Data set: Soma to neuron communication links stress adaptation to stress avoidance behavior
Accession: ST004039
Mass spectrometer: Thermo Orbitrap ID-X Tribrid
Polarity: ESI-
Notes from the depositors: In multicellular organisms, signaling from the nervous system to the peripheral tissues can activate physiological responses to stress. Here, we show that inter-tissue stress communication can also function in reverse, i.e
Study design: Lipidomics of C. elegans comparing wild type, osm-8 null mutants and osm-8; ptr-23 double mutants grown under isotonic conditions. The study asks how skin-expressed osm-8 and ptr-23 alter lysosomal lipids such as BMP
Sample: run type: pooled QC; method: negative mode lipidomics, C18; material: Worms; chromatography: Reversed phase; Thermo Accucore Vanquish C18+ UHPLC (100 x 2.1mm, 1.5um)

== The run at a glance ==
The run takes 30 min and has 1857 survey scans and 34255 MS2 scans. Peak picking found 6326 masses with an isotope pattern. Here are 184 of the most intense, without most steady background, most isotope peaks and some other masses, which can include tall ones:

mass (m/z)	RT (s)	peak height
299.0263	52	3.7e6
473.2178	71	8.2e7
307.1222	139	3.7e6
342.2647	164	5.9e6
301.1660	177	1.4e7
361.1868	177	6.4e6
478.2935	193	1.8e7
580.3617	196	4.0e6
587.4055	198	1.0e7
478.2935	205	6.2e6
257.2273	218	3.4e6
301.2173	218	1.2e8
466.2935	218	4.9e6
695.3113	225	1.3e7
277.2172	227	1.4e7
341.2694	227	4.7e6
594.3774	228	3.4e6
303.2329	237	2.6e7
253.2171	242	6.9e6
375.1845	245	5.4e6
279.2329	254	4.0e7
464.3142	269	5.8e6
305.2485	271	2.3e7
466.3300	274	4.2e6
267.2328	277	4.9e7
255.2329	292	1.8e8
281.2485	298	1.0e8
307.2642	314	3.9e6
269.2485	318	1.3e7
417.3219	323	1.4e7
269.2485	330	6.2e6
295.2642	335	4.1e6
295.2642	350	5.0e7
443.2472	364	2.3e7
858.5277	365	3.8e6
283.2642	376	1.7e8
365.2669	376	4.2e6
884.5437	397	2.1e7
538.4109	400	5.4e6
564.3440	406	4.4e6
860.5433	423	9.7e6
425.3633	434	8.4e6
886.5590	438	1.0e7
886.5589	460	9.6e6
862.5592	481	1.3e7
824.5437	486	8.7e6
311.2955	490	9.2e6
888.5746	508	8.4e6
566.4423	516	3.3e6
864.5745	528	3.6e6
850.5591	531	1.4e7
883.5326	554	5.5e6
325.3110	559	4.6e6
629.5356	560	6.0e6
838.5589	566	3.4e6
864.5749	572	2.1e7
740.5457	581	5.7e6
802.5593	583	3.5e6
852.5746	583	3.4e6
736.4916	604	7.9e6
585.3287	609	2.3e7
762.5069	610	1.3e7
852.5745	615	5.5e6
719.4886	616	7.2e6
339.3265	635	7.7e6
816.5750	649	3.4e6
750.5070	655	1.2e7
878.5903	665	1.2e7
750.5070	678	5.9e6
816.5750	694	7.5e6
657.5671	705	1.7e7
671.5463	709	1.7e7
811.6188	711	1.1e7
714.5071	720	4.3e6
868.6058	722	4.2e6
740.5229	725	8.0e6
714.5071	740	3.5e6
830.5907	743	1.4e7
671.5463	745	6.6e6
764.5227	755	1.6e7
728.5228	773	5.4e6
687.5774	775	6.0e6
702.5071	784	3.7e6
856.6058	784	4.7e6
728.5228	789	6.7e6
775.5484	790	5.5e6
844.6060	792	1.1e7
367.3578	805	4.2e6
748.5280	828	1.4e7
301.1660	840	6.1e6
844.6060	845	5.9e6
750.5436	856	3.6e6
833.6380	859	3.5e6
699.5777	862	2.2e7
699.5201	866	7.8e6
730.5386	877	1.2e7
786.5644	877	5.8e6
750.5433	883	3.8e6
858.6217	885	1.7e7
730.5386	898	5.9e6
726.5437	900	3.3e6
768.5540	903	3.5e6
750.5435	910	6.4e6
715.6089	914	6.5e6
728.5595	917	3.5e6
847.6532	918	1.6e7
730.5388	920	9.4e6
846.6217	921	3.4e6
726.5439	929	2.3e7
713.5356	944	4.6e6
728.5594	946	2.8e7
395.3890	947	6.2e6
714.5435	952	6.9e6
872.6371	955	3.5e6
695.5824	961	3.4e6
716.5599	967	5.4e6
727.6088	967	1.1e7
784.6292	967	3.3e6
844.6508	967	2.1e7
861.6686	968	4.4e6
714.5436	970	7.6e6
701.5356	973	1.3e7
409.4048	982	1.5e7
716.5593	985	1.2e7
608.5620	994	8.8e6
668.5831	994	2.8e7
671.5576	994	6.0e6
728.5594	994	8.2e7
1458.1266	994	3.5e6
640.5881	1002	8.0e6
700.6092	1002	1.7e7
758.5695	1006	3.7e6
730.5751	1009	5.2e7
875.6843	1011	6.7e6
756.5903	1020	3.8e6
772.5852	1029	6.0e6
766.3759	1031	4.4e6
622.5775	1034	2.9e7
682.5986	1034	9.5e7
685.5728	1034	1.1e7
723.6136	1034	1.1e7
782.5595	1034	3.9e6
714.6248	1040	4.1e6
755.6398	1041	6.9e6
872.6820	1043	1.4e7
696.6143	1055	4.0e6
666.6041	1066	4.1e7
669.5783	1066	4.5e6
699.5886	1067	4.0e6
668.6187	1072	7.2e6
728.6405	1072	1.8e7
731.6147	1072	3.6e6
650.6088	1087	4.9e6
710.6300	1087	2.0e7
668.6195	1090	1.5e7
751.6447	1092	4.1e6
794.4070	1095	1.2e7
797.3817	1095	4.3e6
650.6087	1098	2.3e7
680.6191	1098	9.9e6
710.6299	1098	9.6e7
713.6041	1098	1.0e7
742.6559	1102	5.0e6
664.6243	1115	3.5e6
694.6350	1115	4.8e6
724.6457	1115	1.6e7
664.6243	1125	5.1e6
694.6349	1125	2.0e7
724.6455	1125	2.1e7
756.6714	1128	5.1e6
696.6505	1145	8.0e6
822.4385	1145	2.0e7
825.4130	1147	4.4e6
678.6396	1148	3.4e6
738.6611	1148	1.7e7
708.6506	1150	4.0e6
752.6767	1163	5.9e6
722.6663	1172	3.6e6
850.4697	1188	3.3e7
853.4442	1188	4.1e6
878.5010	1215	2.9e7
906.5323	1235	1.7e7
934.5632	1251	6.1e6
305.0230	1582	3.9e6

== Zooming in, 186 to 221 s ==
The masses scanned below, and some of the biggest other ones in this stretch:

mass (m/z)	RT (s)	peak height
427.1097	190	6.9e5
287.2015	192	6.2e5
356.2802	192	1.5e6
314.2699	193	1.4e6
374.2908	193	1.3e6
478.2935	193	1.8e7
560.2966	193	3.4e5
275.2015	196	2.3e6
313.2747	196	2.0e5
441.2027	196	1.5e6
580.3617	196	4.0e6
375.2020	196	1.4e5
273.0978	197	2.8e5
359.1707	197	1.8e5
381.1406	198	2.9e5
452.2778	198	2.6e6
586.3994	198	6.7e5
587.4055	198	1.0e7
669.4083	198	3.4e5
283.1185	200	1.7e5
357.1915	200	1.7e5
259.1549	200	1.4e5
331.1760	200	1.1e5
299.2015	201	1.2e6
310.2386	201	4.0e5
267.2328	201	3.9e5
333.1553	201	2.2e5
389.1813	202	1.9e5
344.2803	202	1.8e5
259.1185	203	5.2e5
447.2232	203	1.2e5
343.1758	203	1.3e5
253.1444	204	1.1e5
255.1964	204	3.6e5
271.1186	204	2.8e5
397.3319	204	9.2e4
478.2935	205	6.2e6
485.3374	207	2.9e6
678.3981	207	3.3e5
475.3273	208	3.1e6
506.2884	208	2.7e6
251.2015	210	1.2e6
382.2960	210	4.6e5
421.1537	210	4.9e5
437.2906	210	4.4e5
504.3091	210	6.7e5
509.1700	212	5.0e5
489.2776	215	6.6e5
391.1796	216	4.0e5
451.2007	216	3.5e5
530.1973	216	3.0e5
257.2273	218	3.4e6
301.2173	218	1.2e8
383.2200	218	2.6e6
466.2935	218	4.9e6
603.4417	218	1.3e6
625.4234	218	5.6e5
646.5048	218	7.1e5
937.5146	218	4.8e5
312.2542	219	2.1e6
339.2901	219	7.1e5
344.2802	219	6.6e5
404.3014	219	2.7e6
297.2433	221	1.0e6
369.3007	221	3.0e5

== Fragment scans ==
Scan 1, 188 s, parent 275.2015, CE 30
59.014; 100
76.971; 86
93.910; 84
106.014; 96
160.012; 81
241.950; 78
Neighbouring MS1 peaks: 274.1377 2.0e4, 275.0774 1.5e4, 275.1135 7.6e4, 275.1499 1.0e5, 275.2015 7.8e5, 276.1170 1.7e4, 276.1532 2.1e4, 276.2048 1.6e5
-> Tentative composition C18H27O2-. This scan alone may not settle the call. Some main peaks are unassigned, so the spectrum may be mixed.

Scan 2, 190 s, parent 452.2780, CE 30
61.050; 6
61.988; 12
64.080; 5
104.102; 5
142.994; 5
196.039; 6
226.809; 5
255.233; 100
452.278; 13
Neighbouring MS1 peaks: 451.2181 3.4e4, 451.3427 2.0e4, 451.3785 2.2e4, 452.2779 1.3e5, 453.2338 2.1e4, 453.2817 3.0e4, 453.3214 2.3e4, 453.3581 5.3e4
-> LPE 16:0, C21H44NO7P, [M-H]-; lysophosphatidylethanolamine by its class-specific fragments.
Annotated peaks: 452.278 C21H43NO7P- precursor; 255.233 C16H31O2-; 196.039 C5H11NO5P-

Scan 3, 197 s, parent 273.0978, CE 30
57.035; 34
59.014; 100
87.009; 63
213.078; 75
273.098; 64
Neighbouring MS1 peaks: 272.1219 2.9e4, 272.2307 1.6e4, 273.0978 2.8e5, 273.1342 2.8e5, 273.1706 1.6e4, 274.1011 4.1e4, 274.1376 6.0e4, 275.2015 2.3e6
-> Ion formula C12H17O7-; adduct and structure open.
Annotated peaks: 273.098 C12H17O7- precursor; 87.009 C3H3O3-; 59.014 C2H3O2-; 57.035 C3H5O-

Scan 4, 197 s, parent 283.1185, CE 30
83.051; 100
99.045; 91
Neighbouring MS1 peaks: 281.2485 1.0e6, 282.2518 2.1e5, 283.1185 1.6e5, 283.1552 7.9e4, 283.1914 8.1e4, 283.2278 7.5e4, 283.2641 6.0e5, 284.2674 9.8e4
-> Ion formula C14H19O6-; adduct and structure open.
Annotated peaks: 99.045 C5H7O2-; 83.051 C5H7O-

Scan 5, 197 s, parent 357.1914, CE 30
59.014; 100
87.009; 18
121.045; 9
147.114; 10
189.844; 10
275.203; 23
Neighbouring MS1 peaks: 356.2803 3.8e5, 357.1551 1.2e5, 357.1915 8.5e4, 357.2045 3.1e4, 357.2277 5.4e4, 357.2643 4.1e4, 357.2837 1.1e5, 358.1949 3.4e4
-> Ion formula C18H29O7-; adduct and structure open.
Annotated peaks: 87.009 C3H3O3-; 59.014 C2H3O2-

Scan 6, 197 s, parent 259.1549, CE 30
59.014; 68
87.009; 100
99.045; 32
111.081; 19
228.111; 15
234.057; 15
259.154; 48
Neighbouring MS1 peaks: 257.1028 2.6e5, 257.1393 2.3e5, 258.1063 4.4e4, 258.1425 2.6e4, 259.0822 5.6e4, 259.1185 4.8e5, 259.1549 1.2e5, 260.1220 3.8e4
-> Ion formula C13H23O5-; adduct and structure open.
Annotated peaks: 259.154 C13H23O5- precursor; 111.081 C7H11O-; 99.045 C5H7O2-; 87.009 C3H3O3-; 59.014 C2H3O2-

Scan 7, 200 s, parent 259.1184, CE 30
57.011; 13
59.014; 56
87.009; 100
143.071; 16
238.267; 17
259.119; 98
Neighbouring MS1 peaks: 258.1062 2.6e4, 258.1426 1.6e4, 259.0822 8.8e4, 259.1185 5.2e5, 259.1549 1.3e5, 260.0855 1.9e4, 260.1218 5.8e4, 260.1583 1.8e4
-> Ion formula C12H19O6-; adduct and structure open.
Annotated peaks: 259.119 C12H19O6- precursor; 143.071 C7H11O3-; 87.009 C3H3O3-; 59.014 C2H3O2-
Possible structures for C12H20O6 [M-H]- (probability): 8-[(2S,4S)-2,4-dihydroxy-3-oxooxolan-2-yl]octanoic acid, O=C(O)CCCCCCCC1(O)OCC(O)C1=O: 0.13; other: 0.87

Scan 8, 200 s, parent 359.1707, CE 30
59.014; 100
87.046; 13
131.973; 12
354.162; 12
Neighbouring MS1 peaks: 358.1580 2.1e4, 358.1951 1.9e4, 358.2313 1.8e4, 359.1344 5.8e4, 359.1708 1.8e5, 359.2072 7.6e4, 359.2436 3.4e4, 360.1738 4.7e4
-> Ion formula C17H27O8-; adduct and structure open.
Annotated peaks: 87.046 C4H7O2-; 59.014 C2H3O2-

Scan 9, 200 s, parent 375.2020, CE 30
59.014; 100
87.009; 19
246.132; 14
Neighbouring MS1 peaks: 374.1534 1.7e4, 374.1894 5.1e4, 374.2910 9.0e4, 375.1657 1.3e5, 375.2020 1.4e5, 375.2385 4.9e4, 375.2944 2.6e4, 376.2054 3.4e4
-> Ion formula C18H31O8-; adduct and structure open.
Annotated peaks: 87.009 C3H3O3-; 59.014 C2H3O2-

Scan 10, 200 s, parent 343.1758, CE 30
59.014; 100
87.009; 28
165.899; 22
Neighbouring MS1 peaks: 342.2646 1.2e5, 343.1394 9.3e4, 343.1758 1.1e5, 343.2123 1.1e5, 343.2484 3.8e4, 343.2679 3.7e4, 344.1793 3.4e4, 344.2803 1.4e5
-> Ion formula C17H27O7-; adduct and structure open.
Annotated peaks: 87.009 C3H3O3-; 59.014 C2H3O2-

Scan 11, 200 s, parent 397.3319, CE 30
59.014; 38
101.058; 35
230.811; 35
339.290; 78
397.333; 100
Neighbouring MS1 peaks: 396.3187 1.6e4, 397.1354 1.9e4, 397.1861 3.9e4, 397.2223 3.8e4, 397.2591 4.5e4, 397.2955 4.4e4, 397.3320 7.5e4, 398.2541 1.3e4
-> Ion formula C24H45O4-; adduct and structure open.
Annotated peaks: 397.333 C24H45O4- precursor; 339.290 C21H39O3- (loss of C3H6O); 59.014 C2H3O2-

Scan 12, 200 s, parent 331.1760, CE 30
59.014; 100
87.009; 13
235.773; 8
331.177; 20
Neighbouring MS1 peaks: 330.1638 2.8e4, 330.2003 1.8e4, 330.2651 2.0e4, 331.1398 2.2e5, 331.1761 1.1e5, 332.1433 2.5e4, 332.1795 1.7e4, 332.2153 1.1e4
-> Ion formula C16H27O7-; adduct and structure open.
Annotated peaks: 331.177 C16H27O7- precursor; 87.009 C3H3O3-; 59.014 C2H3O2-

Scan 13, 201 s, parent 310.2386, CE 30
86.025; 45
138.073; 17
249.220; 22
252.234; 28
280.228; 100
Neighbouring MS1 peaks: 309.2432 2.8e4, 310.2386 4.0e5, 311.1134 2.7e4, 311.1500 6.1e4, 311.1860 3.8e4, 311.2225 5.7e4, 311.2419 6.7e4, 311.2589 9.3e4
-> Likely formula C18H33NO3 ([M-H]-, ion C18H32NO3-).
Annotated peaks: 280.228 C17H30NO2- (loss of CH2O); 252.234 C16H30NO- (loss of C2H2O2); 86.025 C3H4NO2-
Possible structures for C18H33NO3 [M-H]- (probability): CCCCCCCCCCCCC=CC1OC(=O)NC1CO (in silico): 0.08; C14-homoserine lactone, CCCCCCCCCCCCCC(=O)NC1CCOC1=O: 0.04; other: 0.88

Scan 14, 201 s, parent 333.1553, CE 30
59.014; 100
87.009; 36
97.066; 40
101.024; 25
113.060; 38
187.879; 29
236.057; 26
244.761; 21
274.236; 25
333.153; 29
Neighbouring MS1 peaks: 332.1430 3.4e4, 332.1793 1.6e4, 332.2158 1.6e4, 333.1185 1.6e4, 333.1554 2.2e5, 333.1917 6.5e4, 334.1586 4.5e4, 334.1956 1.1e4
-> Ion formula C15H25O8-; adduct and structure open.
Annotated peaks: 333.153 C15H25O8- precursor; 113.060 C6H9O2-; 101.024 C4H5O3-; 97.066 C6H9O-; 87.009 C3H3O3-; 59.014 C2H3O2-

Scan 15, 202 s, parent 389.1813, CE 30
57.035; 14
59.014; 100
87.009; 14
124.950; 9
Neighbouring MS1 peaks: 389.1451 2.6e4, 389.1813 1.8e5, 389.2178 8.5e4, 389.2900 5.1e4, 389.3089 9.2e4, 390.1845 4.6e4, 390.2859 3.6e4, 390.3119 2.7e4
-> Ion formula C18H29O9-; adduct and structure open.
Annotated peaks: 87.009 C3H3O3-; 59.014 C2H3O2-; 57.035 C3H5O-

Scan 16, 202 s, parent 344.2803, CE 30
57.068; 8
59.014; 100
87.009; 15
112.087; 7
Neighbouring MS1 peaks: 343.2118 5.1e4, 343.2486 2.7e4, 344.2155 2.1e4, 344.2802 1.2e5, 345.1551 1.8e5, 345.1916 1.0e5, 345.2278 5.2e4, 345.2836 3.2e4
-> Ion formula C19H38NO4-; adduct and structure open.
Annotated peaks: 87.009 C3H3O3-; 59.014 C2H3O2-

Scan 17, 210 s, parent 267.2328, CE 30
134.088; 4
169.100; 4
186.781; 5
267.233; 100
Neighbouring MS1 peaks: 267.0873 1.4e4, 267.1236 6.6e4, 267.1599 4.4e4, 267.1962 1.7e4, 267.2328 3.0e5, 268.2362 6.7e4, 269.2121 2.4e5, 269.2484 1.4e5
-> Tentative composition C17H31O2-. This scan alone may not settle the call.

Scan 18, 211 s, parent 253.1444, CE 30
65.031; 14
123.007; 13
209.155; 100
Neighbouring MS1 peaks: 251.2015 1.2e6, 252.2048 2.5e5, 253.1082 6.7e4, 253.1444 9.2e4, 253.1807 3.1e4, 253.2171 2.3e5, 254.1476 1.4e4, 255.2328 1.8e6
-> Likely formula C14H22O4 ([M-H]-, ion C14H21O4-). The spectrum may be mixed.
Annotated peaks: 209.155 C13H21O2- (loss of CO2)
Possible structures for C14H22O4 [M-H]- (probability): C=C1C(=O)OC(CCCCCCCC)C1C(=O)O: 0.26; 4-methyl-2-octyl-5-oxo-2H-furan-3-carboxylic acid, CCCCCCCCC1OC(=O)C(C)=C1C(=O)O: 0.03; other: 0.71

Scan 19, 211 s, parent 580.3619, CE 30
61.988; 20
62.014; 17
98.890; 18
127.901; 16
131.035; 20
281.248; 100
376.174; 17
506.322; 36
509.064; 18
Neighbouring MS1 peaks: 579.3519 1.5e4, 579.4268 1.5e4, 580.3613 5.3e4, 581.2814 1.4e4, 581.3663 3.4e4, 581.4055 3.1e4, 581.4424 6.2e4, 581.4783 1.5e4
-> Ion formula C28H55NO9P-; adduct and structure open. Class: Glycerophospholipids. This scan alone may not settle the call.
Annotated peaks: 376.174 C13H31NO9P-; 281.248 C18H33O2-; 131.035 C5H7O4-

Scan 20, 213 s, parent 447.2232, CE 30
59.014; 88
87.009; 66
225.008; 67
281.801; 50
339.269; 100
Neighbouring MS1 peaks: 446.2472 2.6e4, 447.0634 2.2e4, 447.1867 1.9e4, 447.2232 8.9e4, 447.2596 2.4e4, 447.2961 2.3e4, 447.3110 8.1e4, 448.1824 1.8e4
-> Tentative composition C21H35O10-. This scan alone may not settle the call. Some main peaks are unassigned, so the spectrum may be mixed. The spectrum may be mixed.

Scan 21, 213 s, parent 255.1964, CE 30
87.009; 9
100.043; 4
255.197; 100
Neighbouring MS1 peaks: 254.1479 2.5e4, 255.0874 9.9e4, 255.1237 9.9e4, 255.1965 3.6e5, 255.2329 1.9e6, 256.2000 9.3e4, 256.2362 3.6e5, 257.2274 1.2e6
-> Ion formula C15H27O3-; adduct and structure open. This scan alone may not settle the call. The spectrum may be mixed.
Annotated peaks: 255.197 C15H27O3- precursor; 87.009 C3H3O3-

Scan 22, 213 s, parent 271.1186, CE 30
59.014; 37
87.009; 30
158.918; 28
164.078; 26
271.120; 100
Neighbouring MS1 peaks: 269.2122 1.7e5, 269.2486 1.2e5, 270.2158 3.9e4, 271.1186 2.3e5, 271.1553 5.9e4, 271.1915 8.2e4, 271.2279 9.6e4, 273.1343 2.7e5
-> Tentative composition C13H19O6-. The spectrum may be mixed.
Annotated peaks: 271.120 C13H19O6- precursor; 87.009 C3H3O3-; 59.014 C2H3O2-

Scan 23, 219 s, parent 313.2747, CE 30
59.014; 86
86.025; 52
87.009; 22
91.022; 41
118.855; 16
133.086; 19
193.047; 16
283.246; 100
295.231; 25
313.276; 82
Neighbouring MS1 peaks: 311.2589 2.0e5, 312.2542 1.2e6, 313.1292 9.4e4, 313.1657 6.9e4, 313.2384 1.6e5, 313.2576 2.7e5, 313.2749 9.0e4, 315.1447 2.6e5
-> Tentative composition C19H37O3-. This scan alone may not settle the call. The spectrum may be mixed.

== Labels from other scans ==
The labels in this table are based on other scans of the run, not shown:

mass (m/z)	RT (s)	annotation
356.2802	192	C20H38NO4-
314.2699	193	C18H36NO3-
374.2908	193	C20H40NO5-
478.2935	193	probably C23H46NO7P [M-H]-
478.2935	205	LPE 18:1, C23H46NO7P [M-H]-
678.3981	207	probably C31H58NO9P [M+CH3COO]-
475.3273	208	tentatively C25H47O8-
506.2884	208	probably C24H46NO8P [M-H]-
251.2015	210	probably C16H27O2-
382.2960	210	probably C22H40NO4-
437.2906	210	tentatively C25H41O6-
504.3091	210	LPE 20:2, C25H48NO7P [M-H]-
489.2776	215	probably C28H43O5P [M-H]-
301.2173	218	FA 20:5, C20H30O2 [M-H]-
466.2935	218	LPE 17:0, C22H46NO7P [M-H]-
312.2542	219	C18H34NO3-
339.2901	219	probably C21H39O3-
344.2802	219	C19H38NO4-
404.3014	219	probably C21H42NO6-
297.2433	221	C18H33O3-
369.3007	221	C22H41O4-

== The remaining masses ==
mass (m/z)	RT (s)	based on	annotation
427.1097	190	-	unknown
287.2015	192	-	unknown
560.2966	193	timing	probably [M-H+CH3COONa]- of the molecule that gives 478.2935 (C23H46NO7P)
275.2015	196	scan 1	tentatively C18H27O2- (the spectrum may be mixed)
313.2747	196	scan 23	tentatively C19H37O3- (the spectrum may be mixed)
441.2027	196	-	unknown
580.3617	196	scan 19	probably C28H55NO9P-
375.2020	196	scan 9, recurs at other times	C18H31O8- (perhaps background, or a peak's tail)
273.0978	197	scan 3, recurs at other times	C12H17O7- (perhaps background, or a peak's tail)
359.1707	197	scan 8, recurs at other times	C17H27O8- (perhaps background, or a peak's tail)
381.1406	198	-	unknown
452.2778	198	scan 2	LPE 16:0, C21H44NO7P [M-H]-
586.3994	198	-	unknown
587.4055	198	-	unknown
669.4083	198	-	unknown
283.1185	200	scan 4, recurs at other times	C14H19O6- (perhaps background, or a peak's tail)
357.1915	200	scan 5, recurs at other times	C18H29O7- (perhaps background, or a peak's tail)
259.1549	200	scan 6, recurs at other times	C13H23O5- (perhaps background, or a peak's tail)
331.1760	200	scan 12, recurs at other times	C16H27O7- (perhaps background, or a peak's tail)
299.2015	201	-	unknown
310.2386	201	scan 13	probably C18H33NO3 [M-H]-
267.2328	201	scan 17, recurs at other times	tentatively C17H31O2- (perhaps background, or a peak's tail)
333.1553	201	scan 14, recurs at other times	C15H25O8- (perhaps background, or a peak's tail)
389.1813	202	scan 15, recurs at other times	C18H29O9- (perhaps background, or a peak's tail)
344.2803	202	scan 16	C19H38NO4-
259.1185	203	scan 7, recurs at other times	C12H19O6- (perhaps background, or a peak's tail)
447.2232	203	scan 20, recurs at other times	tentatively C21H35O10- (the spectrum may be mixed) (perhaps background, or a peak's tail)
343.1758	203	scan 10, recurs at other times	C17H27O7- (perhaps background, or a peak's tail)
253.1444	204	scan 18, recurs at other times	probably C14H22O4 [M-H]- (the spectrum may be mixed) (perhaps background, or a peak's tail)
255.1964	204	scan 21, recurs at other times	probably C15H27O3- (the spectrum may be mixed) (perhaps background, or a peak's tail)
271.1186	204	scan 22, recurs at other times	tentatively C13H19O6- (the spectrum may be mixed) (perhaps background, or a peak's tail)
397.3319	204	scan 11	C24H45O4-
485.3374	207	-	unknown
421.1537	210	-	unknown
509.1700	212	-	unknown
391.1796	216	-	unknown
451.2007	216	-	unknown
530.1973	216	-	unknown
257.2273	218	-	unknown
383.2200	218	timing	probably [M-H+CH3COONa]- of the molecule that gives 301.2173 (FA 20:5)
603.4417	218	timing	probably [2M-H]- of the molecule that gives 301.2173 (FA 20:5)
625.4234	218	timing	probably [2M+Na-2H]- of the molecule that gives 301.2173 (FA 20:5)
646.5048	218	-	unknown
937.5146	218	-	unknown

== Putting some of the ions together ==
- At 193 s, 2 masses probably come from one molecule, C23H46NO7P: 478.2935 [M-H]- and 560.2966 [M-H+CH3COONa]-.
- At 218 s, 4 masses probably come from one molecule, FA 20:5 (C20H30O2): 301.2173 [M-H]-, 383.2200 [M-H+CH3COONa]-, 603.4417 [2M-H]- and 625.4234 [2M+Na-2H]-.